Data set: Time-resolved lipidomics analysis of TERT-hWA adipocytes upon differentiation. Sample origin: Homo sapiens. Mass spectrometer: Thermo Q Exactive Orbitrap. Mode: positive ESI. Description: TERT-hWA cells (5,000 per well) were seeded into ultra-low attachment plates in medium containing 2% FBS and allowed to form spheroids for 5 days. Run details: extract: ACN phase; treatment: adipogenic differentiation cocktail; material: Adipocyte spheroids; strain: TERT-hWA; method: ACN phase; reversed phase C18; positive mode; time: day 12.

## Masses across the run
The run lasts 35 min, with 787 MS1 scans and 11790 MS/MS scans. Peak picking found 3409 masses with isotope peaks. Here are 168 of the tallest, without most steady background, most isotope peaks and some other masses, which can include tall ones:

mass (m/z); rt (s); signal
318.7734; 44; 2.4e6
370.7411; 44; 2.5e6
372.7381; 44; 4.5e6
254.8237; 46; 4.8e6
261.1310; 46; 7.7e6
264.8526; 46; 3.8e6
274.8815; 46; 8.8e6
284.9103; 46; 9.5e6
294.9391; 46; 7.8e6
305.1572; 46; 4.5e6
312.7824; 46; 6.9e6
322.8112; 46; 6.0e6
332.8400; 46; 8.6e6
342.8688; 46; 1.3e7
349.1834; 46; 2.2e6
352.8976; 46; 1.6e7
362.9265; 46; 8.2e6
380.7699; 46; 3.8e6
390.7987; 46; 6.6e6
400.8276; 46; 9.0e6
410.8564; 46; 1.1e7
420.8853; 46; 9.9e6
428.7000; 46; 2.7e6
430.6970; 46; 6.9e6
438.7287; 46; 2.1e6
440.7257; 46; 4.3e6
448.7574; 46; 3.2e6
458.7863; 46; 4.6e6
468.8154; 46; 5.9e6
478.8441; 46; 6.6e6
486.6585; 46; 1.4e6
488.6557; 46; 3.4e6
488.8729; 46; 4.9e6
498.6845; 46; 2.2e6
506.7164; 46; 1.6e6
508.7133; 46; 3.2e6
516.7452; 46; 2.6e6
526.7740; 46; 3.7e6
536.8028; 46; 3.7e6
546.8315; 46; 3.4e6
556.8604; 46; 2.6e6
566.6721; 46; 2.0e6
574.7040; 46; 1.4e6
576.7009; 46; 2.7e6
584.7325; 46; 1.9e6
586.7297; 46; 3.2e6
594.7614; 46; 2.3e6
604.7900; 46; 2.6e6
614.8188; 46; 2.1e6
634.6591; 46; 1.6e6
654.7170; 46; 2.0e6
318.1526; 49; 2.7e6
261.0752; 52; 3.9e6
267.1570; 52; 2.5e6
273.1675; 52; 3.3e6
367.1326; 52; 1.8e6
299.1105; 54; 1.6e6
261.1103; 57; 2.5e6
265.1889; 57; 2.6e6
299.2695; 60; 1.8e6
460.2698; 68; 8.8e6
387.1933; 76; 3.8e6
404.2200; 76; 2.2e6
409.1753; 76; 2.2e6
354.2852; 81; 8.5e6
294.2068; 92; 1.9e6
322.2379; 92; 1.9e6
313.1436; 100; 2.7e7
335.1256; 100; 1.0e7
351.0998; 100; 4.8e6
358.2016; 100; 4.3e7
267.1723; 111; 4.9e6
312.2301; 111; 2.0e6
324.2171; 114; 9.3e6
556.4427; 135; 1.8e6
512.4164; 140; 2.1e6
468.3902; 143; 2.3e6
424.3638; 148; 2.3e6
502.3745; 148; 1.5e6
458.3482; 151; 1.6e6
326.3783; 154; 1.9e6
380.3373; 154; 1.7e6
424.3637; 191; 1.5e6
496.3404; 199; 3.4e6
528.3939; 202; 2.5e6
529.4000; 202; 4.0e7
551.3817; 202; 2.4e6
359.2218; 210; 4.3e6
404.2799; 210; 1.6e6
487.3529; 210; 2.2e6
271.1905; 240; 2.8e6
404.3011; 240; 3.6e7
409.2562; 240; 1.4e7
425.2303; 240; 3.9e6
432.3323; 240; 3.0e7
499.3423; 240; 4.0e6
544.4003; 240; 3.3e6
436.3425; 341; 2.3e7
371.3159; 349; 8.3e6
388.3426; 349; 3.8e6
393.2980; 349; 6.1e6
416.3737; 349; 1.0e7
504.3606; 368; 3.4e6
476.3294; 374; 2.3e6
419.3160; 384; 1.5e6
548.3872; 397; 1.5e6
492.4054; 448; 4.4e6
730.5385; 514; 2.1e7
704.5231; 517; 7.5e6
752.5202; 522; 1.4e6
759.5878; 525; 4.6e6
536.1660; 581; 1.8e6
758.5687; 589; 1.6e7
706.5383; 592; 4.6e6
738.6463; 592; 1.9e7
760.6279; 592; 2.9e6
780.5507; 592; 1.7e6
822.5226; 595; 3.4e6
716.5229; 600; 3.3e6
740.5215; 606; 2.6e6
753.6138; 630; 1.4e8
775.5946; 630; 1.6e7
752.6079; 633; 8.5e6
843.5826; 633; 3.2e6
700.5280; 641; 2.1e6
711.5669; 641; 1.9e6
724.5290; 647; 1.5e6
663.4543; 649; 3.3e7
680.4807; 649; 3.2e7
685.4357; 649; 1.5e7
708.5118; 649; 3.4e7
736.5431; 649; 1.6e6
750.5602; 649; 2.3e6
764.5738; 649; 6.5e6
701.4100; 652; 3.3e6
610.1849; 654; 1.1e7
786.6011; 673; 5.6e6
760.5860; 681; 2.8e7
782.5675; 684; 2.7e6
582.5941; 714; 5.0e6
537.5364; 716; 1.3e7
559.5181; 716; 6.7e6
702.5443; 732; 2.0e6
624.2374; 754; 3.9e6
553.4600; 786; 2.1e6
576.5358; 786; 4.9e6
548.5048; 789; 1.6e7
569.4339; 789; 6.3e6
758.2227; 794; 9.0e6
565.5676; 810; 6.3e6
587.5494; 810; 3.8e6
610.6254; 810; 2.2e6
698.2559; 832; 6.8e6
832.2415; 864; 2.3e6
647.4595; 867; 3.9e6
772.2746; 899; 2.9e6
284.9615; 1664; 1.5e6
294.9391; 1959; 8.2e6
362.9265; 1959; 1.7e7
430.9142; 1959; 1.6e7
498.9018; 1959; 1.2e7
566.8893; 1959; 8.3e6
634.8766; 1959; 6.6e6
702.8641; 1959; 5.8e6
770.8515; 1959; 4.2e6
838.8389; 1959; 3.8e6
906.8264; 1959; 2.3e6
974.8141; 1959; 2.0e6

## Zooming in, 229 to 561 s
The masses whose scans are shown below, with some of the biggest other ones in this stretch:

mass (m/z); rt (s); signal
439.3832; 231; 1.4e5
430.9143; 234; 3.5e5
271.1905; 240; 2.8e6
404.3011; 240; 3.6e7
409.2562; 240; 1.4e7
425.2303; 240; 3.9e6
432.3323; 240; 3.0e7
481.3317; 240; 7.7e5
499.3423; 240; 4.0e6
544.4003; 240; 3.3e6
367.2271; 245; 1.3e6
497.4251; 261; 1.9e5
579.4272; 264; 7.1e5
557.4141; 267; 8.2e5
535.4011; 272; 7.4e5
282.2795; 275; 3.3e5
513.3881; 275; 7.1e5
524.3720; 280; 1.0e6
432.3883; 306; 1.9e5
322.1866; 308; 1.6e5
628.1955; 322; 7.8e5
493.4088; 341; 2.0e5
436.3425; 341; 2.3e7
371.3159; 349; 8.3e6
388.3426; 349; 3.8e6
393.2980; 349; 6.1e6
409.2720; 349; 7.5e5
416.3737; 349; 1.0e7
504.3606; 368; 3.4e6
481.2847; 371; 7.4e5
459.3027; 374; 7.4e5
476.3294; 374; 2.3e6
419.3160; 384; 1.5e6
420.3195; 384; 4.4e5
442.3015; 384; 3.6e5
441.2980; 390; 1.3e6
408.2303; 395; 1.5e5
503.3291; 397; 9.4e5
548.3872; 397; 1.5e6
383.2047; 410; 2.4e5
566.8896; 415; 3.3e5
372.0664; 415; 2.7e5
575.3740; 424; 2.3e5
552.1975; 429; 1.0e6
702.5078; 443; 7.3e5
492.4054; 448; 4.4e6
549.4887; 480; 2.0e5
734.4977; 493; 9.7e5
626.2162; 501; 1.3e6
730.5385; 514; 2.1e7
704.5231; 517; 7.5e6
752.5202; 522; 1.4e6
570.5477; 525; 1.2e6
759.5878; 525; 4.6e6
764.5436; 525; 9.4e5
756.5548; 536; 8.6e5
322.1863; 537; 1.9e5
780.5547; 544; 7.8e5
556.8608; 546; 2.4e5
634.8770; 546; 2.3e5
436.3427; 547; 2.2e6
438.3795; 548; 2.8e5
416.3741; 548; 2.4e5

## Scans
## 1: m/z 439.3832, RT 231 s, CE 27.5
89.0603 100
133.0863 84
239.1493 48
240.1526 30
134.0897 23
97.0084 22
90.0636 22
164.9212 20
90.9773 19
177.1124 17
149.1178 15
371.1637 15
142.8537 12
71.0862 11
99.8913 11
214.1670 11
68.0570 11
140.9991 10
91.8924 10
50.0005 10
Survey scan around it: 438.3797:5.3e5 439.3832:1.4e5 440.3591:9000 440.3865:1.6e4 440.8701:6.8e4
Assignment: C23H52NO6+; most likely C23H48O6 as [M+NH4]+. No structure assigned. Class: Organooxygen compounds. What was isolated is the M+1 isotope of that ion.

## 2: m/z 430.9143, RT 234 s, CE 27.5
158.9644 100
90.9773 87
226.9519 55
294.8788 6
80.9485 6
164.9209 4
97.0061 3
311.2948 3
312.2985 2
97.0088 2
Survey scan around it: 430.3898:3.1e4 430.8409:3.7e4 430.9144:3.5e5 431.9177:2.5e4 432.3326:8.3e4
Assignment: Reads as salt cluster ion.

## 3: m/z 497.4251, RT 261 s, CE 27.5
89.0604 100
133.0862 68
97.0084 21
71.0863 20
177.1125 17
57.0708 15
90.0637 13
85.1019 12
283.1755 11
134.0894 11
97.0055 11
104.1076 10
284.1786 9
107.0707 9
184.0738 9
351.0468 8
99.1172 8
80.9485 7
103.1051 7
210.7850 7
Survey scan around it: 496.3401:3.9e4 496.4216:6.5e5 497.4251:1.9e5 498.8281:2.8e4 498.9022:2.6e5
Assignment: C26H58NO7+; most likely C26H54O7 as [M+NH4]+. No structure assigned. What was isolated is the M+1 isotope of that ion.

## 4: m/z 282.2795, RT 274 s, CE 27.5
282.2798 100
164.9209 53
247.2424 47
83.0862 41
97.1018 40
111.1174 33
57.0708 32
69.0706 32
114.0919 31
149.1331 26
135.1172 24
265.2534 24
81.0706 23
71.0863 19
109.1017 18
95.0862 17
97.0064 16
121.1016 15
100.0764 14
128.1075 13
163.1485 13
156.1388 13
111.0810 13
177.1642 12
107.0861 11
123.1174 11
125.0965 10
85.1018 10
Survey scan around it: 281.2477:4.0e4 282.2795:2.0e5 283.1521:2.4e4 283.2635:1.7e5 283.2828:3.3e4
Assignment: Composition C18H36NO+; not identified further.
Assigned peaks:
  57.0708 C4H9+
  69.0706 C5H9+
  71.0863 C5H11+
  81.0706 C6H9+
  83.0862 C6H11+
  85.1018 C6H13+
  95.0862 C7H11+
  97.1018 C7H13+
  100.0764 C5H10NO+
  107.0861 C8H11+
  109.1017 C8H13+
  111.0810 C7H11O+
  111.1174 C8H15+
  114.0919 C6H12NO+
  121.1016 C9H13+
  123.1174 C9H15+
  125.0965 C8H13O+
  128.1075 C7H14NO+
  135.1172 C10H15+
  149.1331 C11H17+
  156.1388 C9H18NO+
  247.2424 C18H31+ (H2O + NH3 lost)
  265.2534 C18H33O+ (NH3 lost)
  282.2798 C18H36NO+ precursor

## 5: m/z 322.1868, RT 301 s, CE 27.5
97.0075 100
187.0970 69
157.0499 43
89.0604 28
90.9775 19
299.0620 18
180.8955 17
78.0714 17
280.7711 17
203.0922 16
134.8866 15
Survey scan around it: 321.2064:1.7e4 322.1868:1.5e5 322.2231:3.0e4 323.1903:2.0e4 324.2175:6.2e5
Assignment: Low-mass fragments fit 89.0604 C4H9O2+.

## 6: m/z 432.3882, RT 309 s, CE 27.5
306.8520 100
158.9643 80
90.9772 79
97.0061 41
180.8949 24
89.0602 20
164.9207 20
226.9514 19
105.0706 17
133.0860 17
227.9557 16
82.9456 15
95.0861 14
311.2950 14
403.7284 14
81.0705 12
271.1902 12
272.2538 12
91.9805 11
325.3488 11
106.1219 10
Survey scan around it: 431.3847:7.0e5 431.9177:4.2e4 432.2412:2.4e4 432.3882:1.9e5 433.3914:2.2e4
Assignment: Low-mass fragments fit 133.0860 C6H13O3+, 105.0706 C8H9+, 95.0861 C7H11+, 89.0602 C4H9O2+, 81.0705 C6H9+.

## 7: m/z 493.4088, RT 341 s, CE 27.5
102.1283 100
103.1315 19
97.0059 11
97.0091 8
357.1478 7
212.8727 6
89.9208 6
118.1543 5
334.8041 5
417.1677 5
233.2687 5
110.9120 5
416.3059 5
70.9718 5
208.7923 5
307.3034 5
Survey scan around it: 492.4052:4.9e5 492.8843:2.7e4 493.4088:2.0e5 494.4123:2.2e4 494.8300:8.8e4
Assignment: Best ion formula, uncertain: C30H54NO4+. What was isolated is the M+1 isotope of that ion.

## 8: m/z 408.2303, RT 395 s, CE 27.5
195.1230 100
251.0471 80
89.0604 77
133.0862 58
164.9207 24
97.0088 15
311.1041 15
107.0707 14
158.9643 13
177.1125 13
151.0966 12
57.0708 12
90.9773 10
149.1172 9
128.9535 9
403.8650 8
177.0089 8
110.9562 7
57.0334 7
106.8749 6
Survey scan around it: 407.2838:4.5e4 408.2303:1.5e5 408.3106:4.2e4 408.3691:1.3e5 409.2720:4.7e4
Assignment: Low-mass fragments fit 151.0966 C6H15O4+, 149.1172 C7H17O3+, 133.0862 C6H13O3+, 107.0707 C4H11O3+, 89.0604 C4H9O2+, 57.0334 C3H5O+. The spectrum may be mixed.

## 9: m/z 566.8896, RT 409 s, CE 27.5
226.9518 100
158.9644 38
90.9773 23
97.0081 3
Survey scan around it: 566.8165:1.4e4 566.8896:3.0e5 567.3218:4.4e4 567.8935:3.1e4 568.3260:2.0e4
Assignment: Reads as salt cluster ion.

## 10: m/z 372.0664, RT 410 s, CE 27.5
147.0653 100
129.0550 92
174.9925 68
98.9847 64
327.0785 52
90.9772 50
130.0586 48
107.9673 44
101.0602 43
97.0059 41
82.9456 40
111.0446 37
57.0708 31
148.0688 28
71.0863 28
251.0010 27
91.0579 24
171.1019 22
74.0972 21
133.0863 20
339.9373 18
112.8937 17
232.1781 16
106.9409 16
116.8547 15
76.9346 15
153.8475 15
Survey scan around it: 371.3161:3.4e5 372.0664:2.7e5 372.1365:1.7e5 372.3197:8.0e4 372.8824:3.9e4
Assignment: Low-mass fragments fit 171.1019 C9H15O3+, 147.0653 C6H11O4+, 133.0863 C6H13O3+, 129.0550 C6H9O3+, 111.0446 C6H7O2+, 101.0602 C5H9O2+. The spectrum may be mixed.

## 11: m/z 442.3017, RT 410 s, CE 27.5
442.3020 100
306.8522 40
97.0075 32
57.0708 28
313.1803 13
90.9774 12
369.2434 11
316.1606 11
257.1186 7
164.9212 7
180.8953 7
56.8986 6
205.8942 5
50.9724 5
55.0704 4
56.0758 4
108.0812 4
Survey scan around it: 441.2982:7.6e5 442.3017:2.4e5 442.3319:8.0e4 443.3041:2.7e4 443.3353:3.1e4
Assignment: Composition C26H42NaO4+; not identified further. What was isolated is the M+1 isotope of that ion.

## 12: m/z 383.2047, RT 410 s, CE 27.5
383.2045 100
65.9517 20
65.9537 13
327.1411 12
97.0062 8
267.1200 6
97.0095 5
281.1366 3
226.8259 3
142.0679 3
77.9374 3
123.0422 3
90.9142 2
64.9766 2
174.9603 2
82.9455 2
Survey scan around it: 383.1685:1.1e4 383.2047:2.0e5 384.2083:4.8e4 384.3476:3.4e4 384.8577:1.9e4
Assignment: Composition C18H32NaO7+; not identified further. This scan alone may not settle the call.

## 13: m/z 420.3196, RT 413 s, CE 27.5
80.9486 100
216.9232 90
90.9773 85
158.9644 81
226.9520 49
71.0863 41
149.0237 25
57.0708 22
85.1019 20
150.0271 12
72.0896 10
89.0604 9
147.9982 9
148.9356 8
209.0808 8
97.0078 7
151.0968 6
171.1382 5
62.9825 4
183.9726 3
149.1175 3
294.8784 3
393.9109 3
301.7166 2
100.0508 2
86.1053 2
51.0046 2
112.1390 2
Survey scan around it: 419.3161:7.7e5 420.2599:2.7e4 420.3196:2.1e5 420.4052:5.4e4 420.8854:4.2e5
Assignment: Composition C26H43O4+; not identified further. What was isolated is the M+1 isotope of that ion.

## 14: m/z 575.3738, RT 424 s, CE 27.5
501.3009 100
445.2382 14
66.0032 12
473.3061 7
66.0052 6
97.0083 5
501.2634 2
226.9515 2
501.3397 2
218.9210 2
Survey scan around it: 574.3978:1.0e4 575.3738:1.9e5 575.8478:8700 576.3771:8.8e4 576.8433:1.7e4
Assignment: Formula candidates: C37H51O5+, score 0.43.

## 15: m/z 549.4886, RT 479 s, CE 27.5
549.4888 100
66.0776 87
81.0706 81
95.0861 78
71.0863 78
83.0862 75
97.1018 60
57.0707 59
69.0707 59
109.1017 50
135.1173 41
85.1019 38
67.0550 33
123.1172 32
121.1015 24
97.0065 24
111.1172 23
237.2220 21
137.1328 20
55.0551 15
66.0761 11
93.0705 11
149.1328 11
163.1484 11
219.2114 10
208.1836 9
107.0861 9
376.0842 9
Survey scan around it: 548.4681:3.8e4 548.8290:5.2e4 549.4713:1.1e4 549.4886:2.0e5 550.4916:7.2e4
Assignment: Composition C35H65O4+; not identified further.
Assigned peaks:
  55.0551 C4H7+
  57.0707 C4H9+
  67.0550 C5H7+
  69.0707 C5H9+
  71.0863 C5H11+
  81.0706 C6H9+
  83.0862 C6H11+
  85.1019 C6H13+
  93.0705 C7H9+
  95.0861 C7H11+
  97.1018 C7H13+
  107.0861 C8H11+
  109.1017 C8H13+
  111.1172 C8H15+
  121.1015 C9H13+
  123.1172 C9H15+
  135.1173 C10H15+
  137.1328 C10H17+
  149.1328 C11H17+
  163.1484 C12H19+
  219.2114 C16H27+
  237.2220 C16H29O+
  549.4888 C35H65O4+ precursor

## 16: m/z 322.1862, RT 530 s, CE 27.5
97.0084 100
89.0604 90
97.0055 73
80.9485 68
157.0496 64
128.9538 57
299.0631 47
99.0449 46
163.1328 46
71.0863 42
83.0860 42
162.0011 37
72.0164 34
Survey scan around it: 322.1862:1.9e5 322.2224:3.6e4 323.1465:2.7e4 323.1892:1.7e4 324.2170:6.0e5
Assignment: Best ion formula, uncertain: C14H28NO7+. This spectrum alone may not be enough to confirm it. Some main peaks are unassigned, so the spectrum may be mixed.

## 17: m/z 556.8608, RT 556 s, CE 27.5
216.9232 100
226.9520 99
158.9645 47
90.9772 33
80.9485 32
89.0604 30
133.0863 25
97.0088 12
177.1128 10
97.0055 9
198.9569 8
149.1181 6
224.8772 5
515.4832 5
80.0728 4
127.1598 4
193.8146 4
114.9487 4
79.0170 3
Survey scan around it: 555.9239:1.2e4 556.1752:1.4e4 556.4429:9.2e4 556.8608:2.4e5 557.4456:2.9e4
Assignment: Reads as inorganic or metal-containing ion.

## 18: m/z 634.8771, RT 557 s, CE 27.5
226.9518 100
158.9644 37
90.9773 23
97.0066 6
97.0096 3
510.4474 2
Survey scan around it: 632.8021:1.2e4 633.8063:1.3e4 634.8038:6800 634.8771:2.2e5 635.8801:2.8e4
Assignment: Reads as salt cluster ion.

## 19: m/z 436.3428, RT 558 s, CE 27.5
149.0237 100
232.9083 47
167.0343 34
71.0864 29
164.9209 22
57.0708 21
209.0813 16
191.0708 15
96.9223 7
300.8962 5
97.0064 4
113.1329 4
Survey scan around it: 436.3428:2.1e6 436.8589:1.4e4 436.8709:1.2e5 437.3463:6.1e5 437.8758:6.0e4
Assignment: [M+NH4]+ of C26H42O4; a weak lead is Diisononyl phthalate, CC(C)CCCCCCOC(=O)c1ccccc1C(=O)OCCCCCCC(C)C or something close to it.
Ranked candidates for C26H42O4 [M+NH4]+:
  0.27 Diisononyl phthalate, CC(C)CCCCCCOC(=O)c1ccccc1C(=O)OCCCCCCC(C)C
  0.03 3-O-pentadecyl 1-O-propyl benzene-1,3-dicarboxylate, CCCCCCCCCCCCCCCOC(=O)c1cccc(C(=O)OCCC)c1
  0.03 Dinonyl phthalate, CCCCCCCCCOC(=O)c1ccccc1C(=O)OCCCCCCCCC
  0.03 Octyl decyl phthalate, CCCCCCCCCCOC(=O)c1ccccc1C(=O)OCCCCCCCC
  0.64 none of these
Assigned peaks:
  57.0708 C4H9+
  71.0864 C5H11+
  149.0237 C8H5O3+
  167.0343 C8H7O4+
  191.0708 C11H11O3+
  209.0813 C11H13O4+

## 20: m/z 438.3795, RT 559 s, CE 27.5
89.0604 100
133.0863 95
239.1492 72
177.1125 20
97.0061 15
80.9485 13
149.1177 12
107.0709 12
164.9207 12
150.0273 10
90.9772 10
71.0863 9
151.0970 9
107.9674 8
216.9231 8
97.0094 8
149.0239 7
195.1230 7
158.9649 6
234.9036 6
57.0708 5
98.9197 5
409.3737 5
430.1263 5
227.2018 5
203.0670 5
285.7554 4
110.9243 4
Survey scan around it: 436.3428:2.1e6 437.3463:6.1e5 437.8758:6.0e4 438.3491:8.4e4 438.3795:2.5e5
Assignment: C23H52NO6+; most likely C23H48O6 as [M+NH4]+. No structure assigned.
Ranked candidates for C23H48O6 [M+NH4]+:
  0.13 2-[2-[2-[2-(2-tridecoxyethoxy)ethoxy]ethoxy]ethoxy]ethanol, CCCCCCCCCCCCCOCCOCCOCCOCCOCCO
  0.08 CCCCCCCCCCCC(C)OCCOCCOCCOCCOCCO (in silico)
  0.03 CCCCCCCC(CCCCC)OCCOCCOCCOCCOCCO
  0.76 none of these
Assigned peaks:
  57.0708 C4H9+
  71.0863 C5H11+
  107.0709 C4H11O3+
  149.1177 C7H17O3+
  151.0970 C6H15O4+
  195.1230 C8H19O5+
  227.2018 C14H27O2+
  239.1492 C10H23O6+

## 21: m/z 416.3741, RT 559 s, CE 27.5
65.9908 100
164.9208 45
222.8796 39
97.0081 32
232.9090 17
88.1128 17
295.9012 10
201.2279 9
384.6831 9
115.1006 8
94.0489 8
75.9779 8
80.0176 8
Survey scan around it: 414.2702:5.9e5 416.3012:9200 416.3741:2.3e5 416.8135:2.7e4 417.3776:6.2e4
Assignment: Best ion formula, uncertain: C24H50NO4+. This scan alone may not settle the call. Some main peaks are unassigned, so the spectrum may be mixed.

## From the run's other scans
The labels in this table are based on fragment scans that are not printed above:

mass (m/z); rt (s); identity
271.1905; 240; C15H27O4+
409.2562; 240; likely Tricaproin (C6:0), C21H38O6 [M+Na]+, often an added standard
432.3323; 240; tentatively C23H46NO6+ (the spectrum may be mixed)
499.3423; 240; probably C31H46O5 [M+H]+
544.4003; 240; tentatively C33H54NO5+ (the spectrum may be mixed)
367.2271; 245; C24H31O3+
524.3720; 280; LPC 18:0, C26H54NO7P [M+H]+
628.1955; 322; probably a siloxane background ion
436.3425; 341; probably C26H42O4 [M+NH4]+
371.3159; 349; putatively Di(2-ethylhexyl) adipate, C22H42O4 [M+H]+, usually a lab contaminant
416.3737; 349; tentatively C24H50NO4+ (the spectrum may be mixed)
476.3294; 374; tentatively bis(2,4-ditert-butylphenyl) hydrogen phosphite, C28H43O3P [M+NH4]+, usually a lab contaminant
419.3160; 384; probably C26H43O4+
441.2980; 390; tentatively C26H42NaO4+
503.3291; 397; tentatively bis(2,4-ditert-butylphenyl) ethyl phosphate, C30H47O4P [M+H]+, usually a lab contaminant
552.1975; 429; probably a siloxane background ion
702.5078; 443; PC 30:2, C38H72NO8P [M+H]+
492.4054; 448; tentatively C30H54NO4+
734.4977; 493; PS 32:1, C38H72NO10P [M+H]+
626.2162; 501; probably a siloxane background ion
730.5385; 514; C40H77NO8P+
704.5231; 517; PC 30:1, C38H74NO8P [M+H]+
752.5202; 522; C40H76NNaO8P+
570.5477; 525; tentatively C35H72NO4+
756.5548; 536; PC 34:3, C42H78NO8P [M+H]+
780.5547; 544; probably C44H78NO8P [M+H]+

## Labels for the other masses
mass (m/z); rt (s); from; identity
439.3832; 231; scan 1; perhaps an isotope peak of C23H52NO6+
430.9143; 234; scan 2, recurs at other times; probably a salt cluster ion (perhaps background, or a peak's tail)
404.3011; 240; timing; probably [M+NH4]+ of the molecule that gives 409.2562 (likely Tricaproin (C6:0)), often an added standard
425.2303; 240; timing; probably [M+K]+ of the molecule that gives 409.2562 (likely Tricaproin (C6:0)), often an added standard
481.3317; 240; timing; probably [M+H-H2O]+ of the molecule that gives 499.3423 (C31H46O5)
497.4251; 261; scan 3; perhaps an isotope peak of C26H58NO7+
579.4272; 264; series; probably an ethoxylated polymer, one of a series 44.026 Da apart in neutral mass
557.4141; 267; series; probably an ethoxylated polymer, one of a series 44.026 Da apart in neutral mass
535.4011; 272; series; probably an ethoxylated polymer, one of a series 44.026 Da apart in neutral mass
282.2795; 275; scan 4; C18H36NO+
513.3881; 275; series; probably an ethoxylated polymer, one of a series 44.026 Da apart in neutral mass
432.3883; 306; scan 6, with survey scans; probably an isotope peak of 431.3848
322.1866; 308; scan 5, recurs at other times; unlabelled (perhaps background, or a peak's tail)
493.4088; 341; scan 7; perhaps an isotope peak of C30H54NO4+
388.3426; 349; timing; probably [M+NH4]+ of the molecule that gives 371.3159 (putatively Di(2-ethylhexyl) adipate), usually a lab contaminant
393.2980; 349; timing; probably [M+Na]+ of the molecule that gives 371.3159 (putatively Di(2-ethylhexyl) adipate), usually a lab contaminant
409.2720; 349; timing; probably [M+K]+ of the molecule that gives 371.3159 (putatively Di(2-ethylhexyl) adipate), usually a lab contaminant
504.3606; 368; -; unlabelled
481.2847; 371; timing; probably [M+Na]+ of the molecule that gives 476.3294 (C28H43O3P), usually a lab contaminant
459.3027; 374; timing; probably [M+H]+ of the molecule that gives 476.3294 (C28H43O3P), usually a lab contaminant
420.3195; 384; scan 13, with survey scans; probably an isotope peak of 419.3160
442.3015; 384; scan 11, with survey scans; probably an isotope peak of 441.2980
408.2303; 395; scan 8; unlabelled
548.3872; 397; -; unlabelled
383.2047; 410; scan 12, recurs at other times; probably C18H32NaO7+ (perhaps background, or a peak's tail)
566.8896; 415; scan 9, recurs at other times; probably a salt cluster ion (perhaps background, or a peak's tail)
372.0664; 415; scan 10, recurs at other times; unlabelled (perhaps background, or a peak's tail)
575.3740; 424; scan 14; unlabelled
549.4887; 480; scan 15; C35H65O4+
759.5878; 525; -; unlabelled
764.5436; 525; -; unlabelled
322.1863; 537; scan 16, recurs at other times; tentatively C14H28NO7+ (the spectrum may be mixed) (perhaps background, or a peak's tail)
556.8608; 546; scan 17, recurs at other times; probably an inorganic or metal-containing ion (perhaps background, or a peak's tail)
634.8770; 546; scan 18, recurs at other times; probably a salt cluster ion (perhaps background, or a peak's tail)
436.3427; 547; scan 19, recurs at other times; tentatively Diisononyl phthalate or an isomer, C26H42O4 [M+NH4]+, usually a lab contaminant (perhaps background, or a peak's tail)
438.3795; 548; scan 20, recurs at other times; probably C23H48O6 [M+NH4]+ (perhaps background, or a peak's tail)
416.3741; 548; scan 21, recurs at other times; tentatively C24H50NO4+ (the spectrum may be mixed) (perhaps background, or a peak's tail)

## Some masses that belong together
- At 240 s, 3 masses probably come from one molecule, likely Tricaproin (C6:0) (C21H38O6), often an added standard: 409.2562 [M+Na]+, 404.3011 [M+NH4]+ and 425.2303 [M+K]+.
- At 240 s, 2 masses probably come from one molecule, C31H46O5: 499.3423 [M+H]+ and 481.3317 [M+H-H2O]+.
- At 349 s, 4 masses probably come from one molecule, putatively Di(2-ethylhexyl) adipate (C22H42O4), usually a lab contaminant: 371.3159 [M+H]+, 393.2980 [M+Na]+, 388.3426 [M+NH4]+ and 409.2720 [M+K]+.
- At 374 s, 3 masses probably come from one molecule, tentatively bis(2,4-ditert-butylphenyl) hydrogen phosphite (C28H43O3P), usually a lab contaminant: 476.3294 [M+NH4]+, 459.3027 [M+H]+ and 481.2847 [M+Na]+.